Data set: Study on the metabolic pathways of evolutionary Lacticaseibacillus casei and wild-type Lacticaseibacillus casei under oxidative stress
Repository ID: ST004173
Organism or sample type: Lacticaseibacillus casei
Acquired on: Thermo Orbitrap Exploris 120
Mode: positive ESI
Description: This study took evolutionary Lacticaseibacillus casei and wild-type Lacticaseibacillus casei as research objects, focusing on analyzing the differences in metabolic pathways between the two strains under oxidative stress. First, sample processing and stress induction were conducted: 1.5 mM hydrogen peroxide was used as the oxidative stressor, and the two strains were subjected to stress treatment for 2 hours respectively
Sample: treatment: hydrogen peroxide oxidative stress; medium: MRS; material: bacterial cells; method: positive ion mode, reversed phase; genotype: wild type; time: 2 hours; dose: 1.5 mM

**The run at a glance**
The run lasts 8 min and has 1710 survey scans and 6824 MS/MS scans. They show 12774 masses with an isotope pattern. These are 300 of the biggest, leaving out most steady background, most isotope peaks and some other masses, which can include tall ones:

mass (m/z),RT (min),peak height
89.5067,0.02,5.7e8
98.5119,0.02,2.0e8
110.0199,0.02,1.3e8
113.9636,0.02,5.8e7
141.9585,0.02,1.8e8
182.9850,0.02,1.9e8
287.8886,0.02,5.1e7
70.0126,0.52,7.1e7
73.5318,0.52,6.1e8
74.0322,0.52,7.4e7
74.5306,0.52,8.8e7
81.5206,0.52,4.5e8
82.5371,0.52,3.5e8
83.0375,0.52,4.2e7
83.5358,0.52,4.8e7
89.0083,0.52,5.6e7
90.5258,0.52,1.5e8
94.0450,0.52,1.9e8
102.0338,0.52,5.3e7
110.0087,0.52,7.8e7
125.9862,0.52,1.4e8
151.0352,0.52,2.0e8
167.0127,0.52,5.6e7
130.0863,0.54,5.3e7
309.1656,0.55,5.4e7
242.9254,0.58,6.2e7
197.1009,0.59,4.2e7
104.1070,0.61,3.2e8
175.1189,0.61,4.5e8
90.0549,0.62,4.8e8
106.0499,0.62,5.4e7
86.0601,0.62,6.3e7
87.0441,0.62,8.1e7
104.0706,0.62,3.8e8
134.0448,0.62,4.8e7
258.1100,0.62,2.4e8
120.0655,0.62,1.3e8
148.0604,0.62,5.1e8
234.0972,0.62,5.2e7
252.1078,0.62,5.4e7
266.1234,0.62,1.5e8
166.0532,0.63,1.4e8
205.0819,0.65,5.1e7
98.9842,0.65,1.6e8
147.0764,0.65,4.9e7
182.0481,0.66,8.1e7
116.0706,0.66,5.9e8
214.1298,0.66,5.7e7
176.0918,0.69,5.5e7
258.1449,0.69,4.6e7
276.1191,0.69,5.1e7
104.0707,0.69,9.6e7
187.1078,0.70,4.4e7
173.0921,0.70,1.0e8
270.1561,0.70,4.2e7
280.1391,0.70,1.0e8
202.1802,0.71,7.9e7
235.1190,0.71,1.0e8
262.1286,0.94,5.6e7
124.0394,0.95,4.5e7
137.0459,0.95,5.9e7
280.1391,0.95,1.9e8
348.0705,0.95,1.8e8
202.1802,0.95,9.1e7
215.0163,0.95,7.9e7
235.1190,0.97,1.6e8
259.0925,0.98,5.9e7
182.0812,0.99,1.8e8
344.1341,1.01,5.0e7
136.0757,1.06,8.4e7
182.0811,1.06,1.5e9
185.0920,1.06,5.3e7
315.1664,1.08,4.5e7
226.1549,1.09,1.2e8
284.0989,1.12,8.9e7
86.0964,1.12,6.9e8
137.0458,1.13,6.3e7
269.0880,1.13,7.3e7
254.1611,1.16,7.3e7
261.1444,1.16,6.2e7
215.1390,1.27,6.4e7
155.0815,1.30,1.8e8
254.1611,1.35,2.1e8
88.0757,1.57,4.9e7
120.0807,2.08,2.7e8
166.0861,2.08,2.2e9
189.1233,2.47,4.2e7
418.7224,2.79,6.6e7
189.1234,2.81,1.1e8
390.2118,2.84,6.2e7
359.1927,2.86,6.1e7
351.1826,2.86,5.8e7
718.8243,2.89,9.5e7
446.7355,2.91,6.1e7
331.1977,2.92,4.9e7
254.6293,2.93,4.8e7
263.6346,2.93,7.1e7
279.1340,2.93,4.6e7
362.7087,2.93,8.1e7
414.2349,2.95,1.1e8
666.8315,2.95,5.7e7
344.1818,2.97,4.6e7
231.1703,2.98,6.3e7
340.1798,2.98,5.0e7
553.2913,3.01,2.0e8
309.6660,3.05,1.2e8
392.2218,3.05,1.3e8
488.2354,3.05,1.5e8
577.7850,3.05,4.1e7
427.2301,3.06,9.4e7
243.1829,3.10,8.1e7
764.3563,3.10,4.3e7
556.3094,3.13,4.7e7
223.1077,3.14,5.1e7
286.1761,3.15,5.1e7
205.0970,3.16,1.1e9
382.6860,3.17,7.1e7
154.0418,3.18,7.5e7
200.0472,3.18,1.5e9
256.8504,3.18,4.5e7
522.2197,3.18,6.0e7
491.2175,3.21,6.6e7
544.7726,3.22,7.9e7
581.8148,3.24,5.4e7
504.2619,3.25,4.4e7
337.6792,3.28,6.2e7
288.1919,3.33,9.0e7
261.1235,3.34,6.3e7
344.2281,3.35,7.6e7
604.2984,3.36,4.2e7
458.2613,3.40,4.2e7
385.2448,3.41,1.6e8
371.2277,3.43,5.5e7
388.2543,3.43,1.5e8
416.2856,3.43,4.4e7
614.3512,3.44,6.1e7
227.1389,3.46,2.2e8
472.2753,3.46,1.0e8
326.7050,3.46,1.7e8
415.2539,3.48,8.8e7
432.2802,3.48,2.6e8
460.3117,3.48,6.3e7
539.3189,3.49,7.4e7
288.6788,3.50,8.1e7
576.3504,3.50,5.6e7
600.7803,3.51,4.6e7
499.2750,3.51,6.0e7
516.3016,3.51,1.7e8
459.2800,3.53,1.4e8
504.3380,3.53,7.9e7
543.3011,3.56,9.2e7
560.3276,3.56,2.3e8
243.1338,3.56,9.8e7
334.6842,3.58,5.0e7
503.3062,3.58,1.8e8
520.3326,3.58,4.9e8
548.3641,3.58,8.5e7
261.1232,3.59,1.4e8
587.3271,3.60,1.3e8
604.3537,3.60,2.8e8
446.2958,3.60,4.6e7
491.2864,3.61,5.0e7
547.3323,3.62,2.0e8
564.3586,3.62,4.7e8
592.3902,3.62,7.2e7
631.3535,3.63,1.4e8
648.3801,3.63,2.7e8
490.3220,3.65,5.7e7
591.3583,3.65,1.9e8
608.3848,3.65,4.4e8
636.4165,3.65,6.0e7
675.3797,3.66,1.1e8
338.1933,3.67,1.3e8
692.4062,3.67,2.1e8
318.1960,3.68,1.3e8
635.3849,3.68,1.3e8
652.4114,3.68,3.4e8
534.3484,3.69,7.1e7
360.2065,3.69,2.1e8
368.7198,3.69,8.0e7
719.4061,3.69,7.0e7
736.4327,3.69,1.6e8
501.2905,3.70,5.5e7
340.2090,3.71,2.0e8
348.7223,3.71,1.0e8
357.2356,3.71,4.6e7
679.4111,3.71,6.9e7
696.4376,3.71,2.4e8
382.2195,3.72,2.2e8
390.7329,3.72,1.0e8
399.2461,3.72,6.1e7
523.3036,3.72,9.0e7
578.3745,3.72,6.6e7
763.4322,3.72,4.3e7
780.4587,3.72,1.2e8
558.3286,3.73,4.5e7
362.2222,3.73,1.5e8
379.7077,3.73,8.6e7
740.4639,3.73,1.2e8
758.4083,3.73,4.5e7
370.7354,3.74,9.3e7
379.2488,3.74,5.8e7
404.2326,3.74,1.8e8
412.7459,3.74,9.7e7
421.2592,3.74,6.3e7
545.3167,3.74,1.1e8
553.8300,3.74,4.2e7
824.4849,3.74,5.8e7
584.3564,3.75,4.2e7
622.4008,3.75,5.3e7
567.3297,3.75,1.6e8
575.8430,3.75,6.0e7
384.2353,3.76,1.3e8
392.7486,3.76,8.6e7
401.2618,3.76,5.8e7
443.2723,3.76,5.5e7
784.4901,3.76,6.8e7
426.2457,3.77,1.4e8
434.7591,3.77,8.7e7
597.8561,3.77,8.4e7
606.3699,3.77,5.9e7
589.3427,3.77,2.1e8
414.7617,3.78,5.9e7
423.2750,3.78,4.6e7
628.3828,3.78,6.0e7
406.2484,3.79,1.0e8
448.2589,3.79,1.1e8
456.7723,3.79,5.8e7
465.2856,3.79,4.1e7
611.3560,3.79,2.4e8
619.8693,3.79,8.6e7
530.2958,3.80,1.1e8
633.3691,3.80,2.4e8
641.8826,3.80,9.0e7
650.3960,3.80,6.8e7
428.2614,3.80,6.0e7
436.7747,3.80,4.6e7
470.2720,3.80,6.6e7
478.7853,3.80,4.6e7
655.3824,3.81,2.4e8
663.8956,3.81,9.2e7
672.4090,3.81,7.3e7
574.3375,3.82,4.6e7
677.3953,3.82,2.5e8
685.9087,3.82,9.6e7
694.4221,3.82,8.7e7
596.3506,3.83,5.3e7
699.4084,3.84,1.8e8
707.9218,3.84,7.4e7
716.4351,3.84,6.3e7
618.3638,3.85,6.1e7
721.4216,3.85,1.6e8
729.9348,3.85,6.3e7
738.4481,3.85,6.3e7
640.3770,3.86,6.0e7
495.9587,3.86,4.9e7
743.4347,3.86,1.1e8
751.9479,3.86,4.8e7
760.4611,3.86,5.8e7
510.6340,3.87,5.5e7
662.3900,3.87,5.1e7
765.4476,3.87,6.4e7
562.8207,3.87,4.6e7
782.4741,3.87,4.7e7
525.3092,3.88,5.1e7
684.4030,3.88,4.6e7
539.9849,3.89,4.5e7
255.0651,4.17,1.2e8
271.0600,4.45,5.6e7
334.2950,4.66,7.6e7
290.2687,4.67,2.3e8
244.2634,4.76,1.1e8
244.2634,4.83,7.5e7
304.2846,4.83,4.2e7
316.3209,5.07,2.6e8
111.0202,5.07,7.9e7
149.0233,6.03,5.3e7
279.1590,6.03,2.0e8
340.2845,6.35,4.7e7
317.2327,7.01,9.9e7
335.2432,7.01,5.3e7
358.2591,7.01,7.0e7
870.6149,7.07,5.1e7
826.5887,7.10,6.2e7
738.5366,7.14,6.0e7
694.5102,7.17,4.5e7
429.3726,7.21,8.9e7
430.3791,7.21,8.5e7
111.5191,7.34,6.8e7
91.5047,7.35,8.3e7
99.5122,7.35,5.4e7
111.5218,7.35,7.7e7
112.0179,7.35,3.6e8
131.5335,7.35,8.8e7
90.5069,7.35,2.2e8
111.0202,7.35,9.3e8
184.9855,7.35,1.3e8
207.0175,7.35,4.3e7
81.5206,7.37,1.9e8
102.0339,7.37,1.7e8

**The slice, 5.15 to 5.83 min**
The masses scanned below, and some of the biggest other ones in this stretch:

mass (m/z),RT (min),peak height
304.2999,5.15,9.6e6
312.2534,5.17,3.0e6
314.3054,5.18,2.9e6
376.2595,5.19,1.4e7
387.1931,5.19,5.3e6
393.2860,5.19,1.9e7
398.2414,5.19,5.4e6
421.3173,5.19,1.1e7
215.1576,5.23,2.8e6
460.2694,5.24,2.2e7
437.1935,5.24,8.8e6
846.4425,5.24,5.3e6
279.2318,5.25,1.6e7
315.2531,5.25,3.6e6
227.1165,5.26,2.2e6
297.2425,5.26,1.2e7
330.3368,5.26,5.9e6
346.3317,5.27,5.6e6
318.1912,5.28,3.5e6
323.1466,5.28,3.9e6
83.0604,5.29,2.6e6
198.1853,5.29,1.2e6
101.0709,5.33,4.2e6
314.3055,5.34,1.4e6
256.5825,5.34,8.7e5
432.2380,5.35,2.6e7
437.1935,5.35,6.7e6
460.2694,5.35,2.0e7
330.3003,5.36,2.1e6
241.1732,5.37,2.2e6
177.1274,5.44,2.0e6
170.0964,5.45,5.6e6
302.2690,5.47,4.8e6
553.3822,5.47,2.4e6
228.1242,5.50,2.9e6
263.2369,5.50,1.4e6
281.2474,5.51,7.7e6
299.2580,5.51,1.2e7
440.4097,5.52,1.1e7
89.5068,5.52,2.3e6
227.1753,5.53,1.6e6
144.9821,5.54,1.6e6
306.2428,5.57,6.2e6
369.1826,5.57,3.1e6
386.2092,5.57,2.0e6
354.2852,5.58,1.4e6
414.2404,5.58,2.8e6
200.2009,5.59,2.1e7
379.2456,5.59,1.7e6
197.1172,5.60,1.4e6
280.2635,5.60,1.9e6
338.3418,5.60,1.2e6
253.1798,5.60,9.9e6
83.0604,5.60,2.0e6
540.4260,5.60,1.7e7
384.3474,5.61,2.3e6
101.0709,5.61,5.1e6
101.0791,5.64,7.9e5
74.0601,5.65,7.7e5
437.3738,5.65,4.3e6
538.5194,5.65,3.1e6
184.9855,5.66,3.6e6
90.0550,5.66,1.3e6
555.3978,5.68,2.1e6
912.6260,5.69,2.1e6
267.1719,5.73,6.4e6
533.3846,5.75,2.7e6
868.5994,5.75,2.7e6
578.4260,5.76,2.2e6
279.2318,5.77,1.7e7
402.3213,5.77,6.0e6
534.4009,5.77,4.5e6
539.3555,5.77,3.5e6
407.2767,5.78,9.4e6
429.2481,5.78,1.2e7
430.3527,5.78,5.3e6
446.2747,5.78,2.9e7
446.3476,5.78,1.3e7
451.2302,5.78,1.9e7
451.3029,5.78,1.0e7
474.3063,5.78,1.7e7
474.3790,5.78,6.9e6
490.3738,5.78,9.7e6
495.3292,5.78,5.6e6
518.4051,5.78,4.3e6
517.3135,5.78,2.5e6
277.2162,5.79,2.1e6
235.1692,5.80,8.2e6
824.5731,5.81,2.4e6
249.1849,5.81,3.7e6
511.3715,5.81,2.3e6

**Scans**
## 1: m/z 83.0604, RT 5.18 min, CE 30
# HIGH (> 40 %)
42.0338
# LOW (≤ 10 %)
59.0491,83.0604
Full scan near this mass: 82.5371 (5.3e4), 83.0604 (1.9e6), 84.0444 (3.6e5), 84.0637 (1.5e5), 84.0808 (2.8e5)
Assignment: The ion is C4H7N2+.
Assigned peaks:
83.0604: precursor
42.0338: C2H4N+

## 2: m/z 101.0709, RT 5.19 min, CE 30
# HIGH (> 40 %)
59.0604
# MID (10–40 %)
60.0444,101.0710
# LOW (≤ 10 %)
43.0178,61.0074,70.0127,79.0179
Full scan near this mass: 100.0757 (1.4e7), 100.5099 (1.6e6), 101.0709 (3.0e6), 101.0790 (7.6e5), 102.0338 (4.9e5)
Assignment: Precursor loses C2H2O to 59.0604. Candidate ion formulas, none certain: C4H9N2O+ 0.83. Top candidate: [M+H]+ of C4H8N2O. Under C4H9N2O+: fragment formulas: 60.0444 C2H6NO+, 59.0604 C2H7N2+. The spectrum may be mixed.

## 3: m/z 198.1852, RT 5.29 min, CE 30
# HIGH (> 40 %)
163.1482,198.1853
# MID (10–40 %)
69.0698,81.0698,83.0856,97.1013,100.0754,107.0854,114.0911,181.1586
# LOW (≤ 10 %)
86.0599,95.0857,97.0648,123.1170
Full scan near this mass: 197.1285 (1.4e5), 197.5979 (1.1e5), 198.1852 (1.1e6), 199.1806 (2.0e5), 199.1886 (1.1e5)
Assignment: The ion is C12H24NO+. Possibly formed in the source.
Assigned peaks:
198.1853: precursor
181.1586: C12H21O+
163.1482: C12H19+
123.1170: C9H15+
114.0911: C6H12NO+
107.0854: C8H11+
100.0754: C5H10NO+
97.1013: C7H13+
97.0648: C6H9O+
95.0857: C7H11+
86.0599: C4H8NO+
83.0856: C6H11+
81.0698: C6H9+
69.0698: C5H9+

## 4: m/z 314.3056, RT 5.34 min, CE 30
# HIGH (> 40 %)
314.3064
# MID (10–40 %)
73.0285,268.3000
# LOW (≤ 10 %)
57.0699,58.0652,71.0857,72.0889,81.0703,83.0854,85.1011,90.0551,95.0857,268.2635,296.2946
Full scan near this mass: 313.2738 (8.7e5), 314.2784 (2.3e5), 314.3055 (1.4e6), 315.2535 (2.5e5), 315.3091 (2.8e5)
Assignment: C19H40NO2+; most likely C19H39NO2 as [M+H]+. No structure assigned.
Assigned peaks:
314.3064: precursor
296.2946: C19H38NO+
268.3000: C18H38N+
95.0857: C7H11+
90.0551: C3H8NO2+
85.1011: C6H13+
83.0854: C6H11+
73.0285: C3H5O2+
71.0857: C5H11+
57.0699: C4H9+

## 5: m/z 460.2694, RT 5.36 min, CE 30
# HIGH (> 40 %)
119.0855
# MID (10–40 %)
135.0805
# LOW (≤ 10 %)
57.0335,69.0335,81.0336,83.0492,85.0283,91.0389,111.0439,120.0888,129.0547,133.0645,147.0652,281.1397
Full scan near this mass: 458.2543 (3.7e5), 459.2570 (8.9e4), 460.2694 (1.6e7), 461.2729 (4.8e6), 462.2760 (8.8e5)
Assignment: Level 4: C26H38NO6+.
Assigned peaks:
147.0652: C6H11O4+
135.0805: C9H11O+
129.0547: C6H9O3+
119.0855: C9H11+
69.0335: C4H5O+

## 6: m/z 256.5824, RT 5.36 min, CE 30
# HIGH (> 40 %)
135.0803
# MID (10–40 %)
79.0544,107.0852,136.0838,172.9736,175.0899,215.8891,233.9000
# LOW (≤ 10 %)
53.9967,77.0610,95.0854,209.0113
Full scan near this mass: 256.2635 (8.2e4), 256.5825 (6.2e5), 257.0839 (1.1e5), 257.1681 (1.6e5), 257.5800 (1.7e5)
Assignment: Unknown.

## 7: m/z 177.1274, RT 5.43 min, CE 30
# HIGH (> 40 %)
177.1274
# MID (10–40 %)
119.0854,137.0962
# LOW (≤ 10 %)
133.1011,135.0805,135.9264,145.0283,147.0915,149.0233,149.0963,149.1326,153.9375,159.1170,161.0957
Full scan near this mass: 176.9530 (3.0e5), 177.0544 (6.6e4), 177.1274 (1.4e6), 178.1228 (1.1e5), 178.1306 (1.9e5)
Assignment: The ion is C12H17O+.
Assigned peaks:
177.1274: precursor
161.0957: C11H13O+
159.1170: C12H15+
149.1326: C11H17+
149.0963: C10H13O+
137.0962: C9H13O+
135.0805: C9H11O+
133.1011: C10H13+
119.0854: C9H11+

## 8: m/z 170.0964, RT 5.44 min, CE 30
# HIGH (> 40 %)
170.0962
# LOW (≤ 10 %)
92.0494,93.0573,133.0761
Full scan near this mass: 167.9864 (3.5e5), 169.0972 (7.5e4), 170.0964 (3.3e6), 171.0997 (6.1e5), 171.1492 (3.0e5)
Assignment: The ion is C12H12N+.
Assigned peaks:
170.0962: precursor
93.0573: C6H7N+•
92.0494: C6H6N+

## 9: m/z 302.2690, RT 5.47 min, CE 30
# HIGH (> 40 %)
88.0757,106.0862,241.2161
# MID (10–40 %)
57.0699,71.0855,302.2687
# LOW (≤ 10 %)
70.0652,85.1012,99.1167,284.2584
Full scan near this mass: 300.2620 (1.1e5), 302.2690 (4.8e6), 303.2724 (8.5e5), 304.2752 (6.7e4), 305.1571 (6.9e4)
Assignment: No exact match. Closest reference: Lauryl diethanolamide, CCCCCCCCCCCC(=O)N(CCO)CCO ([M+H]+ 288.2533), shifted by +14.0157 (+CH2). That gives C17H35NO3 ([M+H]+). Reads as one more CH2 (methylated form or homolog). The formula is firmer than the structure.
Assigned peaks:
302.2687: precursor
284.2584: C17H34NO2+
241.2161: C15H29O2+
106.0862: C4H12NO2+
99.1167: C7H15+
88.0757: C4H10NO+
85.1012: C6H13+
71.0855: C5H11+
70.0652: C4H8N+
57.0699: C4H9+

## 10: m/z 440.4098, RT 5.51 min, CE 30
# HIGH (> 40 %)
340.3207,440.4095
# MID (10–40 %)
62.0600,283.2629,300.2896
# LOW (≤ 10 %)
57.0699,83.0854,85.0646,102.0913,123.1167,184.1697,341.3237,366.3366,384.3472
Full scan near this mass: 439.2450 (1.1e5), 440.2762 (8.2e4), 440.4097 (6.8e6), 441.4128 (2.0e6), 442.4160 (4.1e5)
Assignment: C27H54NO3+; most likely C27H53NO3 as [M+H]+. No structure assigned.
Assigned peaks:
440.4095: precursor
340.3207: C21H42NO2+
300.2896: C18H38NO2+
283.2629: C18H35O2+
123.1167: C9H15+
102.0913: C5H12NO+
85.0646: C5H9O+
62.0600: C2H8NO+
Chance of each structure for C27H53NO3 [M+H]+:
CCCCCCCCCCCCCCCC(=O)OCCN1C(C)(C)CC(O)CC1(C)C (in silico), p=20%
none of these, p=80%

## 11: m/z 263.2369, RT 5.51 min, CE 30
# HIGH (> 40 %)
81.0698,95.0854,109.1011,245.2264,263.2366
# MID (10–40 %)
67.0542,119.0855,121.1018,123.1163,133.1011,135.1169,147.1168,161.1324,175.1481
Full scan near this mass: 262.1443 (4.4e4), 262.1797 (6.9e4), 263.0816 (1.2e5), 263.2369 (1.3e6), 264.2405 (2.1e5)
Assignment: The ion is C18H31O+. Class: Fatty Acyls.
Assigned peaks:
263.2366: precursor
245.2264: C18H29+
175.1481: C13H19+
161.1324: C12H17+
147.1168: C11H15+
135.1169: C10H15+
133.1011: C10H13+
123.1163: C9H15+
121.1018: C9H13+
119.0855: C9H11+
109.1011: C8H13+
95.0854: C7H11+
81.0698: C6H9+
67.0542: C5H7+

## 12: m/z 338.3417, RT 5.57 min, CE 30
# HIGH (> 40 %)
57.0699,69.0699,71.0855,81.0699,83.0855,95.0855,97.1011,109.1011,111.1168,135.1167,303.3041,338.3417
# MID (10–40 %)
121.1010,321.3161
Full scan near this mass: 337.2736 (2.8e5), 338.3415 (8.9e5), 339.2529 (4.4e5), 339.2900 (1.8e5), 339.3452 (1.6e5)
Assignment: The ion is C22H44NO+. Possibly formed in the source.
Assigned peaks:
338.3417: precursor
321.3161: C22H41O+
303.3041: C22H39+
135.1167: C10H15+
121.1010: C9H13+
111.1168: C8H15+
109.1011: C8H13+
97.1011: C7H13+
95.0855: C7H11+
83.0855: C6H11+
81.0699: C6H9+
71.0855: C5H11+
69.0699: C5H9+
57.0699: C4H9+

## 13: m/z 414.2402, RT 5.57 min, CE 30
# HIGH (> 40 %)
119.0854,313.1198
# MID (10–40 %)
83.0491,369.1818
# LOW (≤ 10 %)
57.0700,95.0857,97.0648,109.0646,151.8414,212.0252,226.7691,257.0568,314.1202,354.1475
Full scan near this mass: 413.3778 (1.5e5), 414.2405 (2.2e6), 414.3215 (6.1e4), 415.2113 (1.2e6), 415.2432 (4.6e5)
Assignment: Precursor loses C2H7N to 369.1818. Candidate ion formulas, none certain: C21H37NO5P+ 0.53. Top candidate: [M+H]+ of C21H36NO5P. Under C21H37NO5P+: assigned ions: 369.1818 C19H30O5P+, 313.1198 C15H22O5P+, 257.0568 C11H14O5P+, 119.0854 C9H11+, 109.0646 C7H9O+, 97.0648 C6H9O+, 95.0857 C7H11+, 83.0491 C5H7O+.

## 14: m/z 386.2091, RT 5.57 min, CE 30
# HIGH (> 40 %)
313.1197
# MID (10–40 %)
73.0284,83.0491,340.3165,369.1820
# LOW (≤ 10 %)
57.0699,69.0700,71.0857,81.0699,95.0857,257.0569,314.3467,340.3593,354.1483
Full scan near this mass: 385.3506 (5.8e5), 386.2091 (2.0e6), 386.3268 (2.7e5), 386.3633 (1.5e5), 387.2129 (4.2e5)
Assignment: Precursor loses NH3 to 369.1820. Candidate ion formulas, none certain: C19H33NO5P+ 0.84; C24H29NNaO2+ 0.08. Under C19H33NO5P+: assigned product ions: 369.1820 C19H30O5P+, 313.1197 C15H22O5P+, 257.0569 C11H14O5P+, 95.0857 C7H11+, 83.0491 C5H7O+, 81.0699 C6H9+, 73.0284 C3H5O2+, 71.0857 C5H11+, 57.0699 C4H9+.

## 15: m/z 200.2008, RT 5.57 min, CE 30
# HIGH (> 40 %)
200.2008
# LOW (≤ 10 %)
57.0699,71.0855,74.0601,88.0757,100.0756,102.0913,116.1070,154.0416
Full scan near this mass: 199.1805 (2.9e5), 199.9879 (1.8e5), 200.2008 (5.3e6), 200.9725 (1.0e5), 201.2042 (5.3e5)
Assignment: Likely Dodecanamide, CCCCCCCCCCCC(N)=O or a close isomer (C12H25NO, [M+H]+).
Assigned peaks:
200.2008: precursor
116.1070: C6H14NO+
102.0913: C5H12NO+
100.0756: C5H10NO+
88.0757: C4H10NO+
74.0601: C3H8NO+
71.0855: C5H11+
57.0699: C4H9+

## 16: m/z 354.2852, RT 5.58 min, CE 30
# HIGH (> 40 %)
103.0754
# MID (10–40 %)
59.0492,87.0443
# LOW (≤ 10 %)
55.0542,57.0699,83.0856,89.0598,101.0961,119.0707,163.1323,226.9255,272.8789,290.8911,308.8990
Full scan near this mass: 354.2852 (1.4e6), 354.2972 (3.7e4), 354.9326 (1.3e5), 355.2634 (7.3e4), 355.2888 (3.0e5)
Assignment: C17H40NO6+; most likely C17H36O6 as [M+NH4]+. No structure assigned.
Assigned peaks:
163.1323: C8H19O3+
119.0707: C5H11O3+
103.0754: C5H11O2+
87.0443: C4H7O2+
59.0492: C3H7O+
Chance of each structure for C17H36O6 [M+NH4]+:
CCCCOCCOCCOCOCCOCCOCCCC, p=42%
none of these, p=58%

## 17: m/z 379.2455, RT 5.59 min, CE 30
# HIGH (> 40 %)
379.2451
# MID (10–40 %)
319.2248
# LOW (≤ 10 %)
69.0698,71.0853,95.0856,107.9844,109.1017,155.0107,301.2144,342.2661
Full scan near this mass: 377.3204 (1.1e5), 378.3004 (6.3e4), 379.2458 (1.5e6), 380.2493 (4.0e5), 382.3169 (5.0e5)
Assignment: C20H36NaO5+; most likely C20H36O5 as [M+Na]+. No structure assigned.
Assigned peaks:
379.2451: precursor
319.2248: C18H32NaO3+
301.2144: C18H30NaO2+
109.1017: C8H13+
95.0856: C7H11+
71.0853: C5H11+
69.0698: C5H9+
Chance of each structure for C20H36O5 [M+Na]+:
CCCCCCCCCCCCC(O)C1(O)C(O)C=CC1OC(C)=O, p=12%
CCCCCCCCCCCCC(OC(C)=O)C1(O)C(O)C=CC1O, p=10%
none of these, p=78%

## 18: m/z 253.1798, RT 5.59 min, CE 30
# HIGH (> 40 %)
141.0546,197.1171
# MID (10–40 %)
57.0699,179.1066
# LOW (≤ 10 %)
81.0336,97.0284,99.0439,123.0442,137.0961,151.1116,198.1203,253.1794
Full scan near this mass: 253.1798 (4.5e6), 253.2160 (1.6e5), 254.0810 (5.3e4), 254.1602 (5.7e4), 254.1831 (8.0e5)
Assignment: C15H25O3+; most likely C15H24O3 as [M+H]+. No structure assigned.
Assigned peaks:
253.1794: precursor
197.1171: C11H17O3+
179.1066: C11H15O2+
141.0546: C7H9O3+
57.0699: C4H9+
Chance of each structure for C15H24O3 [M+H]+:
5,7-ditert-butyl-8-oxabicyclo[3.2.1]octane-3,6-dione, CC(C)(C)C1C(=O)C2(C(C)(C)C)CC(=O)CC1O2, p=9%
CC(C)(C)CC(=O)C=CC=CC(=O)OC(C)(C)C (in silico), p=4%
none of these, p=87%

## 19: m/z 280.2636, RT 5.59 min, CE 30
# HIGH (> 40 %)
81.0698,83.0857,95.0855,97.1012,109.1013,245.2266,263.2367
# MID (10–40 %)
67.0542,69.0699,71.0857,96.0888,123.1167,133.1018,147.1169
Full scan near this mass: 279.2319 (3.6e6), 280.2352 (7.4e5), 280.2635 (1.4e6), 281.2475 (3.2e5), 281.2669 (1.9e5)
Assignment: The ion is C18H34NO+.
Assigned peaks:
263.2367: C18H31O+
245.2266: C18H29+
147.1169: C11H15+
133.1018: C10H13+
123.1167: C9H15+
109.1013: C8H13+
97.1012: C7H13+
95.0855: C7H11+
83.0857: C6H11+
81.0698: C6H9+
71.0857: C5H11+
69.0699: C5H9+
67.0542: C5H7+

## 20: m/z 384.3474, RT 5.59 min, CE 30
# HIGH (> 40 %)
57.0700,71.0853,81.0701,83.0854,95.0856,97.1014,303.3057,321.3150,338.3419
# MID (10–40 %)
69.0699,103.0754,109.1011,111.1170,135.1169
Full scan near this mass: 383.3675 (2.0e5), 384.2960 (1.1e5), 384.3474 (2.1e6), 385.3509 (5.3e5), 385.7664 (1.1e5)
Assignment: C23H46NO3+; most likely C23H45NO3 as [M+H]+. No structure assigned.
Assigned peaks:
338.3419: C22H44NO+
321.3150: C22H41O+
135.1169: C10H15+
111.1170: C8H15+
109.1011: C8H13+
103.0754: C5H11O2+
97.1014: C7H13+
95.0856: C7H11+
83.0854: C6H11+
81.0701: C6H9+
71.0853: C5H11+
69.0699: C5H9+
57.0700: C4H9+

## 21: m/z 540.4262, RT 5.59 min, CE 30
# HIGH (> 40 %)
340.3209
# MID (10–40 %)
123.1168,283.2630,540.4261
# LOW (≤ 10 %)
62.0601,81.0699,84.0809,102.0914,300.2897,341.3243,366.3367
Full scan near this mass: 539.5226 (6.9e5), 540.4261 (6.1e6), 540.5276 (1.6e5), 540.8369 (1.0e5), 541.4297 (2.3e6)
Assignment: The ion is C31H58NO6+.
Assigned peaks:
540.4261: precursor
366.3367: C23H44NO2+
340.3209: C21H42NO2+
283.2630: C18H35O2+
123.1168: C9H15+
102.0914: C5H12NO+

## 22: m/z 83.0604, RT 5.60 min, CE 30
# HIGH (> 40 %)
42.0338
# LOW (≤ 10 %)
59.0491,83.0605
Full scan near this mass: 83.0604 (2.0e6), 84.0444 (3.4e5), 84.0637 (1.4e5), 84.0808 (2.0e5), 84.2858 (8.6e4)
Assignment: The ion is C4H7N2+.
Assigned peaks:
83.0605: precursor
42.0338: C2H4N+

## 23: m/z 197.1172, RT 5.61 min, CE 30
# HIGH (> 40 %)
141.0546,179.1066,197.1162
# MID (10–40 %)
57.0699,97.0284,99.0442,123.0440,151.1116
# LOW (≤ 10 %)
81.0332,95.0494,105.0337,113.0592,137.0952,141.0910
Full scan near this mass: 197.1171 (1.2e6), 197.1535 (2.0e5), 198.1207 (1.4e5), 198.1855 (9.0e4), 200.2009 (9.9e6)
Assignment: Appears at about the same time as scan 18, whose fragments include this mass, so it may be a piece broken off in the ion source. From this scan alone: The ion is C11H17O3+.
Assigned peaks:
197.1162: precursor
179.1066: C11H15O2+
151.1116: C10H15O+
141.0910: C8H13O2+
141.0546: C7H9O3+
137.0952: C9H13O+
123.0440: C7H7O2+
113.0592: C6H9O2+
105.0337: C7H5O+
99.0442: C5H7O2+
97.0284: C5H5O2+
95.0494: C6H7O+
81.0332: C5H5O+
57.0699: C4H9+

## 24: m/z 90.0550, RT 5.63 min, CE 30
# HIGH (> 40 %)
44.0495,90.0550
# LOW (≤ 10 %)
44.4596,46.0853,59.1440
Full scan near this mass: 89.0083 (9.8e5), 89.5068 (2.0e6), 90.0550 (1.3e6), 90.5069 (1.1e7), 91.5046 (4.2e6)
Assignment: C3H8NO2+; most likely C3H7NO2 as [M+H]+. No structure assigned. A better scan would help confirm this. The spectrum may be mixed.
Assigned peaks:
90.0550: precursor
44.0495: C2H6N+
Chance of each structure for C3H7NO2 [M+H]+:
Alanine, CC(N)C(=O)O, p=25%
none of these, p=75%

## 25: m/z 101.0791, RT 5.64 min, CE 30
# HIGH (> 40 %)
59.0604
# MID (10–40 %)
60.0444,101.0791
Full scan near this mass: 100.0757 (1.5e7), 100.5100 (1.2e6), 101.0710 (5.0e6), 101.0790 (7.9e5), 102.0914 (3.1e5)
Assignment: The ion is C5H10NO+. The selected precursor is its M+1 isotope peak. The spectrum may be mixed.

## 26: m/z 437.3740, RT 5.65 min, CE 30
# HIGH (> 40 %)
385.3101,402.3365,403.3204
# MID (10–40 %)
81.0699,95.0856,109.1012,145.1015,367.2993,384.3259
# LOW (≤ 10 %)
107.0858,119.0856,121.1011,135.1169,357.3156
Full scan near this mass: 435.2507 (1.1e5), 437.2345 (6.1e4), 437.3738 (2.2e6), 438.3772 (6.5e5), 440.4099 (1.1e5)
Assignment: Precursor loses H2O + NH3 to 402.3365. Candidate ion formulas, none certain: C26H49N2O3+ 0.65. Top candidate: [M+H]+ of C26H48N2O3. Under C26H49N2O3+: fragments: 402.3365 C26H44NO2+, 384.3259 C26H42NO+, 357.3156 C25H41O+, 145.1015 C11H13+, 135.1169 C10H15+, 121.1011 C9H13+, 119.0856 C9H11+, 109.1012 C8H13+, 107.0858 C8H11+, 95.0856 C7H11+, 81.0699 C6H9+.

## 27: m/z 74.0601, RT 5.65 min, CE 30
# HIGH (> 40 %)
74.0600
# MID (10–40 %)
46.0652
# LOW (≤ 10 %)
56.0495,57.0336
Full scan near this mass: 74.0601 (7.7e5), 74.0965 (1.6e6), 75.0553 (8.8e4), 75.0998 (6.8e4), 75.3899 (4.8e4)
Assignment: C3H8NO+; most likely C3H7NO as [M+H]+. No structure assigned. Class: Carboxylic acids and derivatives. The spectrum may be mixed.
Assigned peaks:
74.0600: precursor
57.0336: C3H5O+
56.0495: C3H6N+
46.0652: C2H8N+
Chance of each structure for C3H7NO [M+H]+:
Dimethylformamide, CN(C)C=O, p=40%
N-Methylacetamide, CNC(C)=O, p=3%
none of these, p=57%

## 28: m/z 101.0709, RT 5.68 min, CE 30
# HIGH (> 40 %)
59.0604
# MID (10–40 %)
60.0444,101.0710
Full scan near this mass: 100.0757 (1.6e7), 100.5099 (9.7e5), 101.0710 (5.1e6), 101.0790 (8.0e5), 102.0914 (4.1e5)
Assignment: C4H9N2O+; most likely C4H8N2O as [M+H]+. No structure assigned.
Assigned peaks:
101.0710: precursor
60.0444: C2H6NO+
59.0604: C2H7N2+
Chance of each structure for C4H8N2O [M+H]+:
N-(methyliminomethyl)acetamide, CN=CNC(C)=O, p=7%
N-(1-aminoethylidene)acetamide, CC(=O)N=C(C)N, p=6%
none of these, p=87%

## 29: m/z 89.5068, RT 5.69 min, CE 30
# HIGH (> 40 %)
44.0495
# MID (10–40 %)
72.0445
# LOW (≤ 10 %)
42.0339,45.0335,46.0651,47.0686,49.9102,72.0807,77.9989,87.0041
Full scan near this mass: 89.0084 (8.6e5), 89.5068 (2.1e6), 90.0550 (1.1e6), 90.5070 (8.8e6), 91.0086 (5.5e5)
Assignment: Unassigned. The spectrum may be mixed.

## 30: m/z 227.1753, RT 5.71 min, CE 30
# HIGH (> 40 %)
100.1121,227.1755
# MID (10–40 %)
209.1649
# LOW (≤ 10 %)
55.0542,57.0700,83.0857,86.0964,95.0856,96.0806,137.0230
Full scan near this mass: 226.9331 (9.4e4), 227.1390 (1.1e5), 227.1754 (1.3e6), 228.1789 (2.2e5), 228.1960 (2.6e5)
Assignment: [M+H]+ of C12H22N2O2; best candidate, uncertain: 1,8-diazacyclotetradecane-2,7-dione, O=C1CCCCC(=O)NCCCCCCN1.
Assigned peaks:
227.1755: precursor
209.1649: C12H21N2O+
100.1121: C6H14N+
86.0964: C5H12N+
83.0857: C6H11+
Chance of each structure for C12H22N2O2 [M+H]+:
1,8-diazacyclotetradecane-2,7-dione, O=C1CCCCC(=O)NCCCCCCN1, p=53%
none of these, p=47%

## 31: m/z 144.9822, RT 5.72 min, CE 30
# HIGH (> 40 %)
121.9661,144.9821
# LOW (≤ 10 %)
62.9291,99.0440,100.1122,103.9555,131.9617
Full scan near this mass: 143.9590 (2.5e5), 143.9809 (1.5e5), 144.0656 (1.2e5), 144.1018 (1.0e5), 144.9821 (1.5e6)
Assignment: Reads as inorganic or metal-containing ion.

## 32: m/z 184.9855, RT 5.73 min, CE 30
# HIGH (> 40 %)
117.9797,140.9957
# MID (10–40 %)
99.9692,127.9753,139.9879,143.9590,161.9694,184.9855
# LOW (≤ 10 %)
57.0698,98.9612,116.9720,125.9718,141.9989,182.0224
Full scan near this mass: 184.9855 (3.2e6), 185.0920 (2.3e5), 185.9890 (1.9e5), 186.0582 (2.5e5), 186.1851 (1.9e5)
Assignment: Reads as inorganic or metal-containing ion.

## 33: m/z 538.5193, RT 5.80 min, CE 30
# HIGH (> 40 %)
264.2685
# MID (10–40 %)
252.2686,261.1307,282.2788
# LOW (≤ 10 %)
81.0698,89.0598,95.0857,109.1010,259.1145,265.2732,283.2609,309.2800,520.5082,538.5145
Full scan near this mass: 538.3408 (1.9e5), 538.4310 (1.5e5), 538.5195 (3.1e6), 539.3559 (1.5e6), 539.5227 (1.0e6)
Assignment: ceramide; Cer 18:1;O2/16:0; C34H67NO3; [M+H]+.
Assigned peaks:
538.5145: precursor
282.2788: C18H36NO+
264.2685: C18H34N+
252.2686: C17H34N+

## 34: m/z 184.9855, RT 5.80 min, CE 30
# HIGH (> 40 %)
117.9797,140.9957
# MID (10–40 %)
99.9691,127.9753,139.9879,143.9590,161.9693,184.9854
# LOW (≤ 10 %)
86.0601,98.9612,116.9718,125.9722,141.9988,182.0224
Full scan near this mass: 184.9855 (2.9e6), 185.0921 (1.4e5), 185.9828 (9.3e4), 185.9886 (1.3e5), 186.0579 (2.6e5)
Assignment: Reads as inorganic or metal-containing ion.

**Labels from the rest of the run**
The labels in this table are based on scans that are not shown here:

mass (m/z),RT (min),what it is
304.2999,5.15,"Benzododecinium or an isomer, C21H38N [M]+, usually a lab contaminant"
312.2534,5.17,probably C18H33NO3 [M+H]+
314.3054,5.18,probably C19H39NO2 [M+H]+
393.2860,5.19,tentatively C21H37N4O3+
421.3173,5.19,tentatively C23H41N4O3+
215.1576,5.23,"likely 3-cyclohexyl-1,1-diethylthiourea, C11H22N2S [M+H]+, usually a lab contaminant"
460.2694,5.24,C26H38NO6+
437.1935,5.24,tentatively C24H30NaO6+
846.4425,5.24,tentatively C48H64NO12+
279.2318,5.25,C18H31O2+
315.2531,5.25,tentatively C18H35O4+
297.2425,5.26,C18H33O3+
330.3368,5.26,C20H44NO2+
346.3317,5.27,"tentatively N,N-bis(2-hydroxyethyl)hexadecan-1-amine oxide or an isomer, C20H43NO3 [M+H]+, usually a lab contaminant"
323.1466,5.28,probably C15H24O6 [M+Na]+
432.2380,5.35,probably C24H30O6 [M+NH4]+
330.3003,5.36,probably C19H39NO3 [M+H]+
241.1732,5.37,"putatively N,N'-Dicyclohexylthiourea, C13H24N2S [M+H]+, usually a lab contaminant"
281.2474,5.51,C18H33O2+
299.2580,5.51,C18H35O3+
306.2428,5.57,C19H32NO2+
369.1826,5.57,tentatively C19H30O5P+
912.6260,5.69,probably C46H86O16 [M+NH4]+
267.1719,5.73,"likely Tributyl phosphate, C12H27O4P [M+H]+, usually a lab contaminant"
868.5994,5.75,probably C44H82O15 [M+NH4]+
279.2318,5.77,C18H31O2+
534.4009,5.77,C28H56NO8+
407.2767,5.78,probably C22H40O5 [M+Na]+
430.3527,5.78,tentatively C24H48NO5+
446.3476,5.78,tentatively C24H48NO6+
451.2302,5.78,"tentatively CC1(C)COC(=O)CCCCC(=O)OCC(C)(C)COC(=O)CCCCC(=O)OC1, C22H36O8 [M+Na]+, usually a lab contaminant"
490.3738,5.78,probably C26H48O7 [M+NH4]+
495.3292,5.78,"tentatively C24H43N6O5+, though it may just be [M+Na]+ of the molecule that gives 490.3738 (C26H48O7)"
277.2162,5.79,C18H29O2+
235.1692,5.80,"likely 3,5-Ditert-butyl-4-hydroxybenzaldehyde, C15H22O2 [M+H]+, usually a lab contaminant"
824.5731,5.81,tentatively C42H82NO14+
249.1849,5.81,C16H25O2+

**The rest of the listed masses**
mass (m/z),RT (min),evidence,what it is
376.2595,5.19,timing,probably [M+H]+ of the molecule that gives 393.2860 (tentatively C21H33N3O3)
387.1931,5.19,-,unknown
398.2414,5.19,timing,probably [M+Na]+ of the molecule that gives 393.2860 (tentatively C21H33N3O3)
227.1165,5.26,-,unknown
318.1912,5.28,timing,probably [M+NH4]+ of the molecule that gives 323.1466 (C15H24O6)
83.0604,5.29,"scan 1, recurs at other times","C4H7N2+ (perhaps background, or a peak's tail)"
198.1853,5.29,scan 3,C12H24NO+
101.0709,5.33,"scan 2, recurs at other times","unknown (perhaps background, or a peak's tail)"
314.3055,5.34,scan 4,probably C19H39NO2 [M+H]+
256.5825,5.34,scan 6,unknown
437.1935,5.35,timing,probably [M+Na]+ of the molecule that gives 432.2380 (C24H30O6)
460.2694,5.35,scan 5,C26H38NO6+
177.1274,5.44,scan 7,C12H17O+
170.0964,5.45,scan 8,C12H12N+
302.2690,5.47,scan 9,probably C17H35NO3 [M+H]+
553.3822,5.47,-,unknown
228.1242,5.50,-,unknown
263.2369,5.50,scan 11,C18H31O+
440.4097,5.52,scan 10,probably C27H53NO3 [M+H]+
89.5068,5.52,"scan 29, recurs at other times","unknown (perhaps background, or a peak's tail)"
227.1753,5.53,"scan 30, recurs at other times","tentatively 1,8-diazacyclotetradecane-2,7-dione, C12H22N2O2 [M+H]+, usually a lab contaminant (perhaps background, or a peak's tail)"
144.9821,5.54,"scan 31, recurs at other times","probably an inorganic or metal-containing ion (perhaps background, or a peak's tail)"
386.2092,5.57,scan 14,unknown
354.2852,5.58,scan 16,probably C17H36O6 [M+NH4]+
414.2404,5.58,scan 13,unknown
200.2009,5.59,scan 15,"likely Dodecanamide or an isomer, C12H25NO [M+H]+, usually a lab contaminant"
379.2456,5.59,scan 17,probably C20H36O5 [M+Na]+
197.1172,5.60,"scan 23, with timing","C11H17O3+, probably an in-source fragment of the molecule that gives 253.1798 (C15H24O3)"
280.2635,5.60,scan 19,C18H34NO+
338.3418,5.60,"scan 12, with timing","C22H44NO+, probably an in-source fragment of the molecule that gives 384.3474 (C23H45NO3)"
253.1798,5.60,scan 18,probably C15H24O3 [M+H]+
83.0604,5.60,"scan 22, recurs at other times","C4H7N2+ (perhaps background, or a peak's tail)"
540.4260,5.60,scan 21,C31H58NO6+
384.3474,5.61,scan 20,probably C23H45NO3 [M+H]+
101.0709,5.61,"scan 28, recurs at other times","probably C4H8N2O [M+H]+ (perhaps background, or a peak's tail)"
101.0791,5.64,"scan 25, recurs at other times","perhaps an isotope peak of C5H10NO+ (perhaps background, or a peak's tail)"
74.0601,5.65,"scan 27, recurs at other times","probably C3H7NO [M+H]+ (the spectrum may be mixed) (perhaps background, or a peak's tail)"
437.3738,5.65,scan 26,unknown
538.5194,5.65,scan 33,"Cer 18:1;O2/16:0, C34H67NO3 [M+H]+"
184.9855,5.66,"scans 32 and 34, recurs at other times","probably an inorganic or metal-containing ion (perhaps background, or a peak's tail)"
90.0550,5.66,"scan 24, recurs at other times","probably C3H7NO2 [M+H]+ (the spectrum may be mixed) (perhaps background, or a peak's tail)"
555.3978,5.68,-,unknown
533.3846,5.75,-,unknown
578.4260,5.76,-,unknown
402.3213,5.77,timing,probably [M+NH4]+ of the molecule that gives 407.2767 (C22H40O5)
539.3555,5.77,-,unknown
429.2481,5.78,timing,"probably [M+H]+ of the molecule that gives 451.2302 (C22H36O8), usually a lab contaminant"
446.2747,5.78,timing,"probably [M+NH4]+ of the molecule that gives 451.2302 (C22H36O8), usually a lab contaminant"
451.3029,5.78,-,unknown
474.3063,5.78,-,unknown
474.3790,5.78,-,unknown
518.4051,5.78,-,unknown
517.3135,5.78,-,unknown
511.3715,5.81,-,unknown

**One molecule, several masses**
- At 5.19 min, 3 masses probably come from one molecule, C21H33N3O3: 393.2860 [M+NH4]+, 376.2595 [M+H]+ and 398.2414 [M+Na]+.
- At 5.28 min, 2 masses probably come from one molecule, C15H24O6: 323.1466 [M+Na]+ and 318.1912 [M+NH4]+.
- At 5.35 min, 2 masses probably come from one molecule, C24H30O6: 432.2380 [M+NH4]+ and 437.1935 [M+Na]+.
- At 5.60 min, 2 masses probably come from one molecule, C15H24O3: 253.1798 [M+H]+ and 197.1172 fragment.
- At 5.61 min, 2 masses probably come from one molecule, C23H45NO3: 384.3474 [M+H]+ and 338.3418 fragment.
- At 5.78 min, 3 masses probably come from one molecule, tentatively CC1(C)COC(=O)CCCCC(=O)OCC(C)(C)COC(=O)CCCCC(=O)OC1 (C22H36O8), usually a lab contaminant: 451.2302 [M+Na]+, 429.2481 [M+H]+ and 446.2747 [M+NH4]+.
- At 5.78 min, 2 masses probably come from one molecule, C22H40O5: 407.2767 [M+Na]+ and 402.3213 [M+NH4]+.